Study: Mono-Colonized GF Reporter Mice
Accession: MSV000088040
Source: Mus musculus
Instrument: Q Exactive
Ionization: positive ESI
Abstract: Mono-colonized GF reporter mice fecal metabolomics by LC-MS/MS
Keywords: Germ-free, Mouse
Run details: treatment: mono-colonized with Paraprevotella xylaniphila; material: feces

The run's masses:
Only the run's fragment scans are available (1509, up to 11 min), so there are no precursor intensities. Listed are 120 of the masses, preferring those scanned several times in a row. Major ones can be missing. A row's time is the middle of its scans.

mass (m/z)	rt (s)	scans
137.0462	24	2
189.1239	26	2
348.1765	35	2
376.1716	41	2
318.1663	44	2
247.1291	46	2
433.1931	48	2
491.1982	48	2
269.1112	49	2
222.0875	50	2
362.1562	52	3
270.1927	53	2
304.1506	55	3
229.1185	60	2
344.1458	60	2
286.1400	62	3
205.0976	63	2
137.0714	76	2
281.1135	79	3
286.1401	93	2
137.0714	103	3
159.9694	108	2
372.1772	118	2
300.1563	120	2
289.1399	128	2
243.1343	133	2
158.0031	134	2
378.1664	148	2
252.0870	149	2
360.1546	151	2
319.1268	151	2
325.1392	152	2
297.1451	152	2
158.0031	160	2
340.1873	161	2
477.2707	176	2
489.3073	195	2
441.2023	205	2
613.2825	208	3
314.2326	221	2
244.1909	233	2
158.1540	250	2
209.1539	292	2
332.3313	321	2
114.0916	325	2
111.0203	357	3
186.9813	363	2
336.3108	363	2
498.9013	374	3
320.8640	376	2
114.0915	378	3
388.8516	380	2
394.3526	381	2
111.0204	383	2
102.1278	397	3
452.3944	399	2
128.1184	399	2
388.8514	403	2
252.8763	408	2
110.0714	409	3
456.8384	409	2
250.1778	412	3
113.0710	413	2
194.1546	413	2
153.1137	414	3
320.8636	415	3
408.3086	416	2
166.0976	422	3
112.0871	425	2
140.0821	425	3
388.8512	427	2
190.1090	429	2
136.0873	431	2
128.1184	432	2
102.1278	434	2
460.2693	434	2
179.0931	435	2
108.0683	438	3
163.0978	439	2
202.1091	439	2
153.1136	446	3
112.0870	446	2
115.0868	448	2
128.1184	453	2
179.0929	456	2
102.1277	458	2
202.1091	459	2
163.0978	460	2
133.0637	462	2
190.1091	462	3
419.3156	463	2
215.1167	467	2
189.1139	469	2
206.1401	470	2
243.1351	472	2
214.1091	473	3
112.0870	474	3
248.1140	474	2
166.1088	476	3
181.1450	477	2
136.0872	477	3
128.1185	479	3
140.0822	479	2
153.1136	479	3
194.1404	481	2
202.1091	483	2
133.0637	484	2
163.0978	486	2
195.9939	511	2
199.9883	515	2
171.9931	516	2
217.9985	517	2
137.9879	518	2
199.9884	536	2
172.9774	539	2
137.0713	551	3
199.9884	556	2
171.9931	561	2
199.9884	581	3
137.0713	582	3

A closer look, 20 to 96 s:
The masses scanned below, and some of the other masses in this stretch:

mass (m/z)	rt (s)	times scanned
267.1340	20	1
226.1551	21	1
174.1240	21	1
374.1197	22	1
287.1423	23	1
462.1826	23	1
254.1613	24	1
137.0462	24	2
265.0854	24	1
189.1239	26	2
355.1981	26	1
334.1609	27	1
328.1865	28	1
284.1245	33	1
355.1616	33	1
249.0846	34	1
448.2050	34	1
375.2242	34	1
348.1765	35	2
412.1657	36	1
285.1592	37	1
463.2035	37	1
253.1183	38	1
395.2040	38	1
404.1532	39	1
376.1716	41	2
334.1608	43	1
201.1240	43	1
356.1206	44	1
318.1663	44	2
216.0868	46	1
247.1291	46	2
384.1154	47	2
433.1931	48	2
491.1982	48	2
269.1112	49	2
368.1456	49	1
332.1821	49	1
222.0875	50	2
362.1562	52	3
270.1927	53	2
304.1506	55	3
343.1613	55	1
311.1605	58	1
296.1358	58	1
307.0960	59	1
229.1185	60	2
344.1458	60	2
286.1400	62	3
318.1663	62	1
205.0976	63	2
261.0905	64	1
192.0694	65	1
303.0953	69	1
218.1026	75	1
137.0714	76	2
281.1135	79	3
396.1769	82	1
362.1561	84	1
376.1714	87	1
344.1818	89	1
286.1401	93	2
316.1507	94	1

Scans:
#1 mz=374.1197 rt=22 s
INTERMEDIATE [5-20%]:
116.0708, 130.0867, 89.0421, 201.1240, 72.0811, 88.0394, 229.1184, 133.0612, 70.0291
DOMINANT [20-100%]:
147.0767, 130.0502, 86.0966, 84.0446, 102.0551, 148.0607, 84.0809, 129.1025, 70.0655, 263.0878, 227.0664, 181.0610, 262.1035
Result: Ion C14H20N3O9+, likely [M+H]+ of C14H19N3O9; structure open. (p = 0.76).
Fragment ions: m/z 70.0291 C3H4NO+; m/z 70.0655 C4H8N+; m/z 72.0811 C4H10N+; m/z 84.0446 C4H6NO+; m/z 84.0809 C5H10N+; m/z 86.0966 C5H12N+; m/z 88.0394 C3H6NO2+; m/z 102.0551 C4H8NO2+; m/z 116.0708 C5H10NO2+; m/z 129.1025 C6H13N2O+; m/z 130.0502 C5H8NO3+; m/z 130.0867 C6H12NO2+; m/z 133.0612 C4H9N2O3+; m/z 147.0767 C5H11N2O3+; m/z 148.0607 C5H10NO4+; m/z 181.0610 C8H9N2O3+; m/z 201.1240 C9H17N2O3+; m/z 227.0664 C9H11N2O5+; m/z 229.1184 C10H17N2O4+; m/z 262.1035 C9H16N3O6+; m/z 263.0878 C9H15N2O7+

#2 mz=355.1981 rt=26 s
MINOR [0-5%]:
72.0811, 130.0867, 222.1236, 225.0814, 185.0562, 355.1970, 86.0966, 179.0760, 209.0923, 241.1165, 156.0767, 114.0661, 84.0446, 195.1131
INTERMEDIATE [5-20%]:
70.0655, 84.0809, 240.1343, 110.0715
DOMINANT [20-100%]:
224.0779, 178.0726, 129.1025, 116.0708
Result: Ion formula probably C16H27N4O5+. This scan alone may not settle the call.

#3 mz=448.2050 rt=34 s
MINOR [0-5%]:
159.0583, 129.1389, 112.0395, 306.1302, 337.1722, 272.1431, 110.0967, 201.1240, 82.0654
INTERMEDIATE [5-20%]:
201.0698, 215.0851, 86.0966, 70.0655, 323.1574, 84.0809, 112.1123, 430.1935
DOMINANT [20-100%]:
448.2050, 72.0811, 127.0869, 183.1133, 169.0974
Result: Precursor loses H2O to 430.1935. By mass alone: 129.1389 C7H17N2+, 127.0869 C6H11N2O+, 112.1123 C7H14N+, 112.0395 C5H6NO2+, 110.0967 C7H12N+, 86.0966 C5H12N+, 84.0809 C5H10N+, 82.0654 C5H8N+, 72.0811 C4H10N+, 70.0655 C4H8N+. Possible markers: 86.0966 (leucine or isoleucine immonium), 84.0809 (lysine or pipecolate immonium), 70.0655 (proline immonium). Formula candidates: C26H30N3O2S+ 0.27; C17H30N5O9+ 0.19.

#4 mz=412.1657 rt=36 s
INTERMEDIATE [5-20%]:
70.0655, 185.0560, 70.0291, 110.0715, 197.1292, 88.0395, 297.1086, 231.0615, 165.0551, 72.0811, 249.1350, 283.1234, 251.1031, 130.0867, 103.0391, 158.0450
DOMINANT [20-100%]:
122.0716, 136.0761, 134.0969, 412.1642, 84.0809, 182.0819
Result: By mass alone: 136.0761 C8H10NO+, 134.0969 C9H12N+, 130.0867 C6H12NO2+, 103.0391 C4H7O3+, 88.0395 C3H6NO2+, 84.0809 C5H10N+, 72.0811 C4H10N+, 70.0655 C4H8N+, 70.0291 C3H4NO+. Possible markers: 136.0761 (tyrosine immonium), 84.0809 (lysine or pipecolate immonium), 70.0655 (proline immonium).

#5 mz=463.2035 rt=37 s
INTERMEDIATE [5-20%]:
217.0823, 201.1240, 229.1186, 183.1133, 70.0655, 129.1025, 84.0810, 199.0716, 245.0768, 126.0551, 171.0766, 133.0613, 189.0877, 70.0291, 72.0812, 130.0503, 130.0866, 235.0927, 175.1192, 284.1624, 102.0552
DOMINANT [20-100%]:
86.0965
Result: Ion C18H31N4O10+, likely [M+H]+ of C18H30N4O10; structure open. (p = 0.88). Class: Polypeptides. This scan alone may not settle the call.
Fragment ions: m/z 70.0291 C3H4NO+; m/z 70.0655 C4H8N+; m/z 72.0812 C4H10N+; m/z 84.0810 C5H10N+; m/z 86.0965 C5H12N+; m/z 102.0552 C4H8NO2+; m/z 126.0551 C6H8NO2+; m/z 129.1025 C6H13N2O+; m/z 130.0503 C5H8NO3+; m/z 130.0866 C6H12NO2+; m/z 133.0613 C4H9N2O3+; m/z 171.0766 C7H11N2O3+; m/z 175.1192 C6H15N4O2+; m/z 183.1133 C9H15N2O2+; m/z 189.0877 C7H13N2O4+; m/z 199.0716 C8H11N2O4+; m/z 201.1240 C9H17N2O3+; m/z 217.0823 C8H13N2O5+; m/z 229.1186 C10H17N2O4+; m/z 235.0927 C8H15N2O6+; m/z 245.0768 C9H13N2O6+
Chance of each structure for C18H30N4O10 [M+H]+: 0.10 Asp-Leu-Thr-Asp, CC(C)CC(NC(=O)C(N)CC(=O)O)C(=O)NC(C(=O)NC(CC(=O)O)C(=O)O)C(C)O; 0.08 CC(C)CC(N)C(=O)NC(CC(=O)O)C(=O)NC(C(=O)NC(CC(=O)O)C(=O)O)C(C)O (in silico); 0.82 other

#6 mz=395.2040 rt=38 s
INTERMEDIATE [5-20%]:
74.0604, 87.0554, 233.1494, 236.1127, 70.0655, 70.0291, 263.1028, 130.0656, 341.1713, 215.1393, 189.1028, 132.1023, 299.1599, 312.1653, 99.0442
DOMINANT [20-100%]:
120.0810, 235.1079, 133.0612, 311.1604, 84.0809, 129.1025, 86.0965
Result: Ion formula probably C16H31N2O9+. (p = 0.57).
Fragment ions: m/z 70.0291 C3H4NO+; m/z 70.0655 C4H8N+; m/z 74.0604 C3H8NO+; m/z 84.0809 C5H10N+; m/z 86.0965 C5H12N+; m/z 87.0554 C3H7N2O+; m/z 99.0442 C5H7O2+; m/z 120.0810 C8H10N+; m/z 129.1025 C6H13N2O+; m/z 130.0656 C9H8N+; m/z 132.1023 C6H14NO2+; m/z 133.0612 C4H9N2O3+; m/z 189.1028 C11H13N2O+; m/z 215.1393 C10H19N2O3+; m/z 233.1494 C10H21N2O4+; m/z 263.1028 C13H15N2O4+; m/z 299.1599 C14H23N2O5+; m/z 311.1604 C15H23N2O5+; m/z 341.1713 C16H25N2O6+

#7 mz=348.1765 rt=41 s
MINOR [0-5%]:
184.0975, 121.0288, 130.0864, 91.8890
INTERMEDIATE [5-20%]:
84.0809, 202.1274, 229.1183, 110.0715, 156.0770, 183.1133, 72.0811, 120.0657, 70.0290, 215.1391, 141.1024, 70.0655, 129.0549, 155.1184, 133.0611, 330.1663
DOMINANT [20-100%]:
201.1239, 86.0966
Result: Ion C14H26N3O7+, likely [M+H]+ of C14H25N3O7; structure open. (p = 0.95).
Fragment ions: m/z 70.0290 C3H4NO+; m/z 70.0655 C4H8N+; m/z 72.0811 C4H10N+; m/z 84.0809 C5H10N+; m/z 86.0966 C5H12N+; m/z 110.0715 C5H8N3+; m/z 120.0657 C4H10NO3+; m/z 121.0288 C7H5O2+; m/z 129.0549 C6H9O3+; m/z 130.0864 C6H12NO2+; m/z 133.0611 C4H9N2O3+; m/z 141.1024 C7H13N2O+; m/z 155.1184 C8H15N2O+; m/z 156.0770 C6H10N3O2+; m/z 183.1133 C9H15N2O2+; m/z 184.0975 C9H14NO3+; m/z 201.1239 C9H17N2O3+; m/z 215.1391 C10H19N2O3+; m/z 229.1183 C10H17N2O4+; m/z 330.1663 C14H24N3O6+
Chance of each structure for C14H25N3O7 [M+H]+: 0.19 Asp-Leu-Thr, CC(C)CC(NC(=O)C(N)CC(=O)O)C(=O)NC(C(=O)O)C(C)O; 0.13 Asp-Ile-Thr, CCC(C)C(NC(=O)C(N)CC(=O)O)C(=O)NC(C(=O)O)C(C)O; 0.68 other

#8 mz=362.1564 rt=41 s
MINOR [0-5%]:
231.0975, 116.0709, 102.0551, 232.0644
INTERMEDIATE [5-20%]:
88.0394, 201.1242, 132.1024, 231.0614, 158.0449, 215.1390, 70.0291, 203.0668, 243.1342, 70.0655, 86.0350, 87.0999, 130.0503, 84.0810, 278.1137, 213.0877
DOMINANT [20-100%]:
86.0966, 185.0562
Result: Ion C14H24N3O8+, likely [M+H]+ of C14H23N3O8; structure open. (p = 0.96).
Fragment ions: m/z 70.0291 C3H4NO+; m/z 70.0655 C4H8N+; m/z 84.0810 C5H10N+; m/z 86.0966 C5H12N+; m/z 88.0394 C3H6NO2+; m/z 102.0551 C4H8NO2+; m/z 116.0709 C5H10NO2+; m/z 130.0503 C5H8NO3+; m/z 132.1024 C6H14NO2+; m/z 158.0449 C6H8NO4+; m/z 185.0562 C7H9N2O4+; m/z 201.1242 C9H17N2O3+; m/z 203.0668 C7H11N2O5+; m/z 213.0877 C9H13N2O4+; m/z 215.1390 C10H19N2O3+; m/z 231.0614 C8H11N2O6+; m/z 231.0975 C9H15N2O5+; m/z 243.1342 C11H19N2O4+; m/z 278.1137 C13H16N3O4+
Chance of each structure for C14H23N3O8 [M+H]+: 0.12 Asp-Asp-Ile, CCC(C)C(NC(=O)C(CC(=O)O)NC(=O)C(N)CC(=O)O)C(=O)O; 0.11 Asp-Asp-Leu, CC(C)CC(NC(=O)C(CC(=O)O)NC(=O)C(N)CC(=O)O)C(=O)O; 0.77 other

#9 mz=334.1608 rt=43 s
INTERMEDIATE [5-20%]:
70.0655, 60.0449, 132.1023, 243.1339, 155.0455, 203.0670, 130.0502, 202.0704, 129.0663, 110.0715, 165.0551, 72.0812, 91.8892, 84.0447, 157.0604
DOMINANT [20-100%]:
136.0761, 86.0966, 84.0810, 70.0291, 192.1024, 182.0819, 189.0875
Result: Ion C13H24N3O7+, likely [M+H]+ of C13H23N3O7; structure open. (p = 0.91).
Fragment ions: m/z 60.0449 C2H6NO+; m/z 70.0291 C3H4NO+; m/z 70.0655 C4H8N+; m/z 72.0812 C4H10N+; m/z 84.0447 C4H6NO+; m/z 84.0810 C5H10N+; m/z 86.0966 C5H12N+; m/z 110.0715 C5H8N3+; m/z 129.0663 C5H9N2O2+; m/z 130.0502 C5H8NO3+; m/z 132.1023 C6H14NO2+; m/z 136.0761 C8H10NO+; m/z 155.0455 C6H7N2O3+; m/z 157.0604 C6H9N2O3+; m/z 165.0551 C9H9O3+; m/z 182.0819 C9H12NO3+; m/z 189.0875 C7H13N2O4+; m/z 192.1024 C11H14NO2+; m/z 202.0704 C8H12NO5+; m/z 203.0670 C7H11N2O5+; m/z 243.1339 C11H19N2O4+

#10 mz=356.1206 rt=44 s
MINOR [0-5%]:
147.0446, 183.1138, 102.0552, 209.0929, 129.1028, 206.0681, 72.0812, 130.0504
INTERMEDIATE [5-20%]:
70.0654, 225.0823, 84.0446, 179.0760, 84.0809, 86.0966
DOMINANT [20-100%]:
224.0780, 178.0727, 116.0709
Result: Ion C13H18N5O7+, likely [M+H]+ of C13H17N5O7; structure open. (p = 0.97). Class: Purine nucleosides.
Fragment ions: m/z 70.0654 C4H8N+; m/z 84.0446 C4H6NO+; m/z 84.0809 C5H10N+; m/z 86.0966 C5H12N+; m/z 116.0709 C5H10NO2+; m/z 147.0446 C9H7O2+; m/z 178.0727 C7H8N5O+; m/z 224.0780 C8H10N5O3+
Chance of each structure for C13H17N5O7 [M+H]+: 0.39 CC(Nc1nc(O)c2ncn(C3OC(CO)C(O)C3O)c2n1)C(=O)O; 0.04 CC(C(=O)O)C12N=CN(C3OC(CO)C(O)C3O)C1=NC(=N)NC2=O; 0.57 other

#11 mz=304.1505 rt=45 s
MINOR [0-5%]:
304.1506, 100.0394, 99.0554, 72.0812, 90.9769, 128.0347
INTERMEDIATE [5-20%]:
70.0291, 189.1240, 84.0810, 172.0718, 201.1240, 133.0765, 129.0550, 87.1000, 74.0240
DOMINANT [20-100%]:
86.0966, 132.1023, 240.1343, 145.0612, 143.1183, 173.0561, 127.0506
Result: Ion C12H22N3O6+, likely [M+H]+ of C12H21N3O6; structure open. (p = 0.98).
Fragment ions: m/z 70.0291 C3H4NO+; m/z 72.0812 C4H10N+; m/z 74.0240 C2H4NO2+; m/z 84.0810 C5H10N+; m/z 86.0966 C5H12N+; m/z 99.0554 C4H7N2O+; m/z 100.0394 C4H6NO2+; m/z 127.0506 C5H7N2O2+; m/z 128.0347 C5H6NO3+; m/z 132.1023 C6H14NO2+; m/z 133.0765 C8H9N2+; m/z 143.1183 C7H15N2O+; m/z 145.0612 C5H9N2O3+; m/z 172.0718 C6H10N3O3+; m/z 173.0561 C6H9N2O4+; m/z 189.1240 C8H17N2O3+; m/z 201.1240 C9H17N2O3+; m/z 240.1343 C11H18N3O3+; m/z 304.1506 precursor

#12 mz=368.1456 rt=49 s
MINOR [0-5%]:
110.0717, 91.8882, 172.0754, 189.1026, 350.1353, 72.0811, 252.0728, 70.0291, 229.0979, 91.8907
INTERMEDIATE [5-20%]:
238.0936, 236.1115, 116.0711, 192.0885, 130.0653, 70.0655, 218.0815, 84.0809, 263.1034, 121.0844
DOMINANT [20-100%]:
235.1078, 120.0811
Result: Ion C16H22N3O7+, likely [M+H]+ of C16H21N3O7; structure open. (p = 0.99). Class: Polypeptides.
Fragment ions: m/z 70.0655 C4H8N+; m/z 84.0809 C5H10N+; m/z 110.0717 C5H8N3+; m/z 116.0711 C5H10NO2+; m/z 120.0811 C8H10N+; m/z 130.0653 C9H8N+; m/z 172.0754 C11H10NO+; m/z 218.0815 C12H12NO3+; m/z 235.1078 C12H15N2O3+; m/z 238.0936 C8H16NO7+; m/z 263.1034 C13H15N2O4+
Chance of each structure for C16H21N3O7 [M+H]+: 0.43 Asp-Phe-Ser, NC(CC(=O)O)C(=O)NC(Cc1ccccc1)C(=O)NC(CO)C(=O)O; 0.05 Phe-Asp-Ser, NC(Cc1ccccc1)C(=O)NC(CC(=O)O)C(=O)NC(CO)C(=O)O; 0.52 other

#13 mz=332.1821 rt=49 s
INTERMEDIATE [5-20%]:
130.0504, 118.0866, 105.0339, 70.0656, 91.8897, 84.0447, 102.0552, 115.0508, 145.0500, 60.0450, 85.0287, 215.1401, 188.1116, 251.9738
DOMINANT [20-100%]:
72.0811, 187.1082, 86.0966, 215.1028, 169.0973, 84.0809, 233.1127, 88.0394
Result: Tentatively Val-Asp-Val, CC(C)C(N)C(=O)NC(CC(=O)O)C(=O)NC(C(=O)O)C(C)C or a related isomer (C14H25N3O6, [M+H]+). (p = 0.59).
Fragment ions: m/z 60.0450 C2H6NO+; m/z 70.0656 C4H8N+; m/z 72.0811 C4H10N+; m/z 84.0447 C4H6NO+; m/z 84.0809 C5H10N+; m/z 85.0287 C4H5O2+; m/z 86.0966 C5H12N+; m/z 88.0394 C3H6NO2+; m/z 102.0552 C4H8NO2+; m/z 105.0339 C7H5O+; m/z 115.0508 C4H7N2O2+; m/z 118.0866 C5H12NO2+; m/z 130.0504 C5H8NO3+; m/z 145.0500 C6H9O4+; m/z 169.0973 C8H13N2O2+; m/z 187.1082 C8H15N2O3+; m/z 215.1028 C9H15N2O4+; m/z 215.1401 C10H19N2O3+; m/z 233.1127 C9H17N2O5+

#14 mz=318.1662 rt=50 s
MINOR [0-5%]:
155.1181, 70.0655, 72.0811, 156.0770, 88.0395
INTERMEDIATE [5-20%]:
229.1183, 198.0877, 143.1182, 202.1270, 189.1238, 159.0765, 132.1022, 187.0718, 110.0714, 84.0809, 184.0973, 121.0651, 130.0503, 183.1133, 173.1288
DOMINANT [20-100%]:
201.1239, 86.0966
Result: Ion C13H24N3O6+, likely [M+H]+ of C13H23N3O6; structure open. (p = 0.95).
Fragment ions: m/z 70.0655 C4H8N+; m/z 72.0811 C4H10N+; m/z 84.0809 C5H10N+; m/z 86.0966 C5H12N+; m/z 110.0714 C5H8N3+; m/z 121.0651 C8H9O+; m/z 130.0503 C5H8NO3+; m/z 132.1022 C6H14NO2+; m/z 143.1182 C7H15N2O+; m/z 155.1181 C8H15N2O+; m/z 159.0765 C6H11N2O3+; m/z 173.1288 C8H17N2O2+; m/z 183.1133 C9H15N2O2+; m/z 184.0973 C9H14NO3+; m/z 187.0718 C7H11N2O4+; m/z 189.1238 C8H17N2O3+; m/z 198.0877 C8H12N3O3+; m/z 201.1239 C9H17N2O3+; m/z 229.1183 C10H17N2O4+
Chance of each structure for C13H23N3O6 [M+H]+: 0.15 Asp-Ile-Ala, CCC(C)C(NC(=O)C(N)CC(=O)O)C(=O)NC(C)C(=O)O; 0.09 Leu-Asp-Ala, CC(C)CC(N)C(=O)NC(CC(=O)O)C(=O)NC(C)C(=O)O; 0.07 Asp-Leu-Ala, CC(C)CC(NC(=O)C(N)CC(=O)O)C(=O)NC(C)C(=O)O; 0.04 Ile-Asp-Ala, CCC(C)C(N)C(=O)NC(CC(=O)O)C(=O)NC(C)C(=O)O; 0.65 other

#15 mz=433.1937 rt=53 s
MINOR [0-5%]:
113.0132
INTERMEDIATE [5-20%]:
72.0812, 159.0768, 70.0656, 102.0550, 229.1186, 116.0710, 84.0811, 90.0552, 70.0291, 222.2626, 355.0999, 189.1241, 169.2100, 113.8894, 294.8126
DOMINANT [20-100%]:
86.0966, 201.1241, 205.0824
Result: Ion C17H29N4O9+, likely [M+H]+ of C17H28N4O9; structure open. (p = 0.97). Class: Polypeptides.
Fragment ions: m/z 70.0291 C3H4NO+; m/z 70.0656 C4H8N+; m/z 72.0812 C4H10N+; m/z 84.0811 C5H10N+; m/z 86.0966 C5H12N+; m/z 90.0552 C3H8NO2+; m/z 102.0550 C4H8NO2+; m/z 116.0710 C5H10NO2+; m/z 159.0768 C6H11N2O3+; m/z 189.1241 C8H17N2O3+; m/z 201.1241 C9H17N2O3+; m/z 205.0824 C7H13N2O5+; m/z 229.1186 C10H17N2O4+

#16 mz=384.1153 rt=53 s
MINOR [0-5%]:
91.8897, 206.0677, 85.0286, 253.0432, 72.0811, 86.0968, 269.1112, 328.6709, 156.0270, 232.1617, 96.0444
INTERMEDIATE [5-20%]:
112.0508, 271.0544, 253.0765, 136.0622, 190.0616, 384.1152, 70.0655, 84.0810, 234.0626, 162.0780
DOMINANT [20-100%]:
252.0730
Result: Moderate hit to S-N6-succinyladenosine, O=C(O)CC(Nc1ncnc2c1ncn2C1OC(CO)C(O)C1O)C(=O)O; C14H17N5O8 as [M+H]+. The formula is firmer than the structure. (Purine nucleosides).
Fragment ions: m/z 136.0622 C5H6N5+; m/z 162.0780 C7H8N5+; m/z 206.0677 C8H8N5O2+; m/z 252.0730 C9H10N5O4+; m/z 384.1152 precursor

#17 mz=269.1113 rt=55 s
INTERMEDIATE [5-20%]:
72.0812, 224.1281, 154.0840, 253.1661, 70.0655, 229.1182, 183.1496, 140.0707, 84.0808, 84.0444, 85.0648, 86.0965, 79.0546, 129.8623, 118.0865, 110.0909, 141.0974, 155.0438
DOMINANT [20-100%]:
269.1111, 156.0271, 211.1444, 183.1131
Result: Ion C10H18N2NaO5+, likely [M+Na]+ of C10H18N2O5; structure open. This ion alone may not settle the call. (p = 0.92).
Fragment ions: m/z 70.0655 C4H8N+; m/z 72.0812 C4H10N+; m/z 79.0546 C6H7+; m/z 84.0444 C4H6NO+; m/z 84.0808 C5H10N+; m/z 85.0648 C5H9O+; m/z 86.0965 C5H12N+; m/z 118.0865 C5H12NO2+; m/z 140.0707 C7H10NO2+; m/z 154.0840 C6H13NNaO2+; m/z 155.0438 C4H8N2NaO3+; m/z 156.0271 C4H7NNaO4+; m/z 183.1131 C9H15N2O2+; m/z 229.1182 C10H17N2O4+; m/z 269.1111 precursor

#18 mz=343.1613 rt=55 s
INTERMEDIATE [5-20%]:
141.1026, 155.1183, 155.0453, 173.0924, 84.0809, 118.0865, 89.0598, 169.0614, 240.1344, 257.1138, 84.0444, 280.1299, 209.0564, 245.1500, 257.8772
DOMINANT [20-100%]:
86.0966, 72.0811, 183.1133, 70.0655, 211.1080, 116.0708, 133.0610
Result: Ion formula probably C14H23N4O6+. The call may need more than this one scan. (p = 0.69).
Fragment ions: m/z 70.0655 C4H8N+; m/z 72.0811 C4H10N+; m/z 84.0444 C4H6NO+; m/z 84.0809 C5H10N+; m/z 86.0966 C5H12N+; m/z 89.0598 C4H9O2+; m/z 116.0708 C5H10NO2+; m/z 118.0865 C5H12NO2+; m/z 133.0610 C4H9N2O3+; m/z 141.1026 C7H13N2O+; m/z 155.0453 C6H7N2O3+; m/z 155.1183 C8H15N2O+; m/z 169.0614 C7H9N2O3+; m/z 173.0924 C7H13N2O3+; m/z 183.1133 C9H15N2O2+; m/z 209.0564 C9H9N2O4+; m/z 211.1080 C10H15N2O3+; m/z 240.1344 C11H18N3O3+; m/z 245.1500 C11H21N2O4+; m/z 257.1138 C11H17N2O5+; m/z 280.1299 C13H18N3O4+

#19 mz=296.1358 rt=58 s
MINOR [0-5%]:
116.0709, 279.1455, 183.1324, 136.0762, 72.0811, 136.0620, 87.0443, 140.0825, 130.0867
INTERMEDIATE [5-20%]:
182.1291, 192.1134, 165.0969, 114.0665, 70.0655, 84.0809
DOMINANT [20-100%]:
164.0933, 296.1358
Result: Tentatively n6-ethyladenosine, CCNc1ncnc2c1ncn2C1OC(CO)C(O)C1O or a related isomer (C12H17N5O4, [M+H]+). (p = 0.57). Class: Purine nucleosides.
Fragment ions: m/z 70.0655 C4H8N+; m/z 84.0809 C5H10N+; m/z 114.0665 C4H8N3O+; m/z 116.0709 C5H10NO2+; m/z 164.0933 C7H10N5+; m/z 182.1291 C9H16N3O+; m/z 192.1134 C10H14N3O+; m/z 296.1358 precursor
Chance of each structure for C12H17N5O4 [M+H]+: 0.35 n6-ethyladenosine, CCNc1ncnc2c1ncn2C1OC(CO)C(O)C1O; 0.05 N6,N6-Dimethyladenosine, CN(C)c1ncnc2c1ncn2C1OC(CO)C(O)C1O; 0.60 other

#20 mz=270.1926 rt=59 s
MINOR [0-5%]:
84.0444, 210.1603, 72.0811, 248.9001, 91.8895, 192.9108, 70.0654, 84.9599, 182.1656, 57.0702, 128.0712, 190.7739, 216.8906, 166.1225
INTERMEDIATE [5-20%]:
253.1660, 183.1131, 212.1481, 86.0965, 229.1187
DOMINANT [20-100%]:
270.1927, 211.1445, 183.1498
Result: Ion C12H24N5O2+, likely [M+H]+ of C12H23N5O2; structure open. (p = 0.92). Class: Carboxylic acids and derivatives.
Fragment ions: m/z 57.0702 C4H9+; m/z 70.0654 C4H8N+; m/z 72.0811 C4H10N+; m/z 84.0444 C4H6NO+; m/z 86.0965 C5H12N+; m/z 128.0712 C6H10NO2+; m/z 166.1225 C10H16NO+; m/z 182.1656 C10H20N3+; m/z 183.1131 C9H15N2O2+; m/z 183.1498 C10H19N2O+; m/z 210.1603 C11H20N3O+; m/z 211.1445 C11H19N2O2+; m/z 253.1660 C12H21N4O2+; m/z 270.1927 precursor
Chance of each structure for C12H23N5O2 [M+H]+: 0.36 cyclo(L-Leu-Arg), CC(C)CC1NC(=O)C(CCCNC(=N)N)NC1=O; 0.08 CCC(C)C1NC(=O)C(CCCNC(=N)N)NC1=O (in silico); 0.56 other

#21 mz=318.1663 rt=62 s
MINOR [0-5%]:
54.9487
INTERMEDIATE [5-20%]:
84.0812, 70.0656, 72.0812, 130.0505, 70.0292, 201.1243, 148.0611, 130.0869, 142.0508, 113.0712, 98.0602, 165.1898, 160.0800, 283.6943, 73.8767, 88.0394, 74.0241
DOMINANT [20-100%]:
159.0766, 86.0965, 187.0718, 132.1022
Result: Ion C13H24N3O6+, likely [M+H]+ of C13H23N3O6; structure open. (p = 0.94). Class: Polypeptides.
Fragment ions: m/z 70.0292 C3H4NO+; m/z 70.0656 C4H8N+; m/z 72.0812 C4H10N+; m/z 74.0241 C2H4NO2+; m/z 84.0812 C5H10N+; m/z 86.0965 C5H12N+; m/z 88.0394 C3H6NO2+; m/z 98.0602 C5H8NO+; m/z 113.0712 C5H9N2O+; m/z 130.0505 C5H8NO3+; m/z 130.0869 C6H12NO2+; m/z 132.1022 C6H14NO2+; m/z 142.0508 C6H8NO3+; m/z 148.0611 C5H10NO4+; m/z 159.0766 C6H11N2O3+; m/z 187.0718 C7H11N2O4+; m/z 201.1243 C9H17N2O3+
Chance of each structure for C13H23N3O6 [M+H]+: 0.17 Asp-Ala-Leu, CC(C)CC(NC(=O)C(C)NC(=O)C(N)CC(=O)O)C(=O)O; 0.11 Asp-Ala-Ile, CCC(C)C(NC(=O)C(C)NC(=O)C(N)CC(=O)O)C(=O)O; 0.72 other

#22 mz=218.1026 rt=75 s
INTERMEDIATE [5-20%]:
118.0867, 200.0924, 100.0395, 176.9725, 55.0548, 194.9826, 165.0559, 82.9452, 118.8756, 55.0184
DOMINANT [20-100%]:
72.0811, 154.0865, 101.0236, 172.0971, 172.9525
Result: [M+H]+ of C9H15NO5, probably 2-(3-carboxypropanoylamino)-3-methylbutanoic acid, CC(C)C(NC(=O)CCC(=O)O)C(=O)O. (p = 0.71). Class: Carboxylic acids and derivatives.
Fragment ions: m/z 55.0184 C3H3O+; m/z 55.0548 C4H7+; m/z 72.0811 C4H10N+ valine immonium; m/z 100.0395 C4H6NO2+; m/z 101.0236 C4H5O3+ (piece *C(=O)CCC(=O)O); m/z 118.0867 C5H12NO2+ (piece *NC(C(=O)O)C(C)C); m/z 154.0865 C8H12NO2+; m/z 165.0559 C9H9O3+; m/z 172.0971 C8H14NO3+; m/z 200.0924 C9H14NO4+
Chance of each structure for C9H15NO5 [M+H]+: 0.71 2-(3-carboxypropanoylamino)-3-methylbutanoic acid, CC(C)C(NC(=O)CCC(=O)O)C(=O)O; 0.29 other

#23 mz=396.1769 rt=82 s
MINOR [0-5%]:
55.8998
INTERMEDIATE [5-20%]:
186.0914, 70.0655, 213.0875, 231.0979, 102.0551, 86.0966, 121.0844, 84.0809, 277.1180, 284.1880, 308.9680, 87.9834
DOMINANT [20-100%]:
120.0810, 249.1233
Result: Tentatively Phe-Glu-Thr, CC(O)C(NC(=O)C(CCC(=O)O)NC(=O)C(N)Cc1ccccc1)C(=O)O or a related isomer (C18H25N3O7, [M+H]+). (p = 0.52).
Fragment ions: m/z 70.0655 C4H8N+; m/z 84.0809 C5H10N+; m/z 86.0966 C5H12N+; m/z 102.0551 C4H8NO2+; m/z 120.0810 C8H10N+; m/z 186.0914 C12H12NO+; m/z 213.0875 C9H13N2O4+; m/z 231.0979 C9H15N2O5+; m/z 249.1233 C13H17N2O3+; m/z 277.1180 C14H17N2O4+
Chance of each structure for C18H25N3O7 [M+H]+: 0.40 Phe-Glu-Thr, CC(O)C(NC(=O)C(CCC(=O)O)NC(=O)C(N)Cc1ccccc1)C(=O)O; 0.20 Glu-Phe-Thr, CC(O)C(NC(=O)C(Cc1ccccc1)NC(=O)C(N)CCC(=O)O)C(=O)O; 0.40 other

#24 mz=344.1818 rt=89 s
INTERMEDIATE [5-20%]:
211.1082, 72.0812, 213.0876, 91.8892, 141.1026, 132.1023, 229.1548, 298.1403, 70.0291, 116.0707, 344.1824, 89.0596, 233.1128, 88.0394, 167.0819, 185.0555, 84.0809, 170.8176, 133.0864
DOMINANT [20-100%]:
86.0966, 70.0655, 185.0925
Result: Tentatively Asp-Pro-Ile, CCC(C)C(NC(=O)C1CCCN1C(=O)C(N)CC(=O)O)C(=O)O or a related isomer (C15H25N3O6, [M+H]+). (p = 0.51).
Fragment ions: m/z 70.0291 C3H4NO+; m/z 70.0655 C4H8N+; m/z 72.0812 C4H10N+; m/z 84.0809 C5H10N+; m/z 86.0966 C5H12N+; m/z 88.0394 C3H6NO2+; m/z 89.0596 C4H9O2+; m/z 116.0707 C5H10NO2+; m/z 132.1023 C6H14NO2+; m/z 133.0864 C6H13O3+; m/z 141.1026 C7H13N2O+; m/z 167.0819 C8H11N2O2+; m/z 185.0555 C7H9N2O4+; m/z 185.0925 C8H13N2O3+; m/z 211.1082 C10H15N2O3+; m/z 213.0876 C9H13N2O4+; m/z 229.1548 C11H21N2O3+; m/z 233.1128 C9H17N2O5+; m/z 298.1403 C13H20N3O5+; m/z 344.1824 precursor
Chance of each structure for C15H25N3O6 [M+H]+: 0.24 Asp-Pro-Ile, CCC(C)C(NC(=O)C1CCCN1C(=O)C(N)CC(=O)O)C(=O)O; 0.05 Asp-Pro-Leu, CC(C)CC(NC(=O)C1CCCN1C(=O)C(N)CC(=O)O)C(=O)O; 0.04 Asp-Ile-Pro, CCC(C)C(NC(=O)C(N)CC(=O)O)C(=O)N1CCCC1C(=O)O; 0.03 Pro-Asp-Ile, CCC(C)C(NC(=O)C(CC(=O)O)NC(=O)C1CCCN1)C(=O)O; 0.64 other

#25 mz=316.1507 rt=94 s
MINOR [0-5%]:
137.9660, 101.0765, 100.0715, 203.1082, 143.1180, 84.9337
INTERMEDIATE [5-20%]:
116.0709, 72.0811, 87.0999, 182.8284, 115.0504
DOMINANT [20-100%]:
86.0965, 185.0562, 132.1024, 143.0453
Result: Ion C13H22N3O6+, likely [M+H]+ of C13H21N3O6; structure open. (p = 0.79).
Fragment ions: m/z 72.0811 C4H10N+; m/z 86.0965 C5H12N+; m/z 115.0504 C4H7N2O2+; m/z 116.0709 C5H10NO2+; m/z 132.1024 C6H14NO2+; m/z 143.0453 C5H7N2O3+; m/z 143.1180 C7H15N2O+; m/z 185.0562 C7H9N2O4+

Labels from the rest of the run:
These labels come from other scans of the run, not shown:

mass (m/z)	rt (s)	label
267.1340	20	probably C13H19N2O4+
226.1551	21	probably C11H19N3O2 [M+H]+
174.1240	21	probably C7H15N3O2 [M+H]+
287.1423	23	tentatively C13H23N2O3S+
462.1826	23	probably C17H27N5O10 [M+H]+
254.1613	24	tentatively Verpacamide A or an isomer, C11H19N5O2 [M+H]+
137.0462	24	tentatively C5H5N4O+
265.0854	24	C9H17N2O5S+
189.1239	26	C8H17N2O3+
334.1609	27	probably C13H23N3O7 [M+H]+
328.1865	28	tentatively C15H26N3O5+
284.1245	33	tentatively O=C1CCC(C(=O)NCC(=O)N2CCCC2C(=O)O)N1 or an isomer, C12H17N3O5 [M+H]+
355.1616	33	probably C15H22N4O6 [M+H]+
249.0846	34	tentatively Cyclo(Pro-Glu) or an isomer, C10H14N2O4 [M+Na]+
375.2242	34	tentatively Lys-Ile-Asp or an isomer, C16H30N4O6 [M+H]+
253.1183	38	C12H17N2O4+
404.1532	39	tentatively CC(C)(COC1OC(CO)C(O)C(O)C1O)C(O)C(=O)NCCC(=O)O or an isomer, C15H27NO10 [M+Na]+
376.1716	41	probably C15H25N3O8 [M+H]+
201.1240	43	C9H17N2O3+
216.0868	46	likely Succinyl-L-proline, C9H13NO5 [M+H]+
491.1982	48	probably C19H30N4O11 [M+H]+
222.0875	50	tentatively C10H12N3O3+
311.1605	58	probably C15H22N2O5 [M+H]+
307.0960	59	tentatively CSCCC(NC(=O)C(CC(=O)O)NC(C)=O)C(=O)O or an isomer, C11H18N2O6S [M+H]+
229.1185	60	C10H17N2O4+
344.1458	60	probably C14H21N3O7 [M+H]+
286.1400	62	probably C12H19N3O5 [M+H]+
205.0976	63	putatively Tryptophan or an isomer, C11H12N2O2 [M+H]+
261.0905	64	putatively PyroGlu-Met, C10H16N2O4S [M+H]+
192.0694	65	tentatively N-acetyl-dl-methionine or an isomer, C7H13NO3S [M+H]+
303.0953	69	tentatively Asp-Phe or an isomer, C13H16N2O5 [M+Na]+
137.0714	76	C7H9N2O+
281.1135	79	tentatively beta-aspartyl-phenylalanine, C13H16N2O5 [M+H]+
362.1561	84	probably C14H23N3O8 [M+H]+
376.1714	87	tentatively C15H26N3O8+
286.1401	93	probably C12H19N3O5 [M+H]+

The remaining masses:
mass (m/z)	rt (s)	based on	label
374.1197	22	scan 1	probably C14H19N3O9 [M+H]+
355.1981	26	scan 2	tentatively C16H27N4O5+
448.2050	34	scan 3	no label
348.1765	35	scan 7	probably C14H25N3O7 [M+H]+
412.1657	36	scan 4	no label
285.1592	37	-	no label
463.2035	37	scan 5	probably C18H30N4O10 [M+H]+
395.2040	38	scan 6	tentatively C16H31N2O9+
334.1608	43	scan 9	probably C13H23N3O7 [M+H]+
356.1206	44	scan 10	probably C13H17N5O7 [M+H]+
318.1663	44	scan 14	probably C13H23N3O6 [M+H]+
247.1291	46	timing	probably [M+H]+ of the molecule that gives 269.1112 (C10H18N2O5)
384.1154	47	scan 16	tentatively S-N6-succinyladenosine or an isomer, C14H17N5O8 [M+H]+
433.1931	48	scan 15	probably C17H28N4O9 [M+H]+
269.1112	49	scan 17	probably C10H18N2O5 [M+Na]+
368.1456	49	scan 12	probably C16H21N3O7 [M+H]+
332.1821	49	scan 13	tentatively Val-Asp-Val or an isomer, C14H25N3O6 [M+H]+
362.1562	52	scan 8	probably C14H23N3O8 [M+H]+
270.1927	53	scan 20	probably C12H23N5O2 [M+H]+
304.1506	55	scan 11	probably C12H21N3O6 [M+H]+
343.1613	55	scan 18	tentatively C14H23N4O6+
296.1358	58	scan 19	tentatively n6-ethyladenosine or an isomer, C12H17N5O4 [M+H]+
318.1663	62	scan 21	probably C13H23N3O6 [M+H]+
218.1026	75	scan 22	likely 2-(3-carboxypropanoylamino)-3-methylbutanoic acid, C9H15NO5 [M+H]+
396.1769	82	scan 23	tentatively Phe-Glu-Thr or an isomer, C18H25N3O7 [M+H]+
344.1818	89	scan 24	tentatively Asp-Pro-Ile or an isomer, C15H25N3O6 [M+H]+
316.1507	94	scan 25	probably C13H21N3O6 [M+H]+

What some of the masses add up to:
- At 49 s, 2 masses probably come from one molecule, C10H18N2O5: 269.1112 [M+Na]+ and 247.1291 [M+H]+.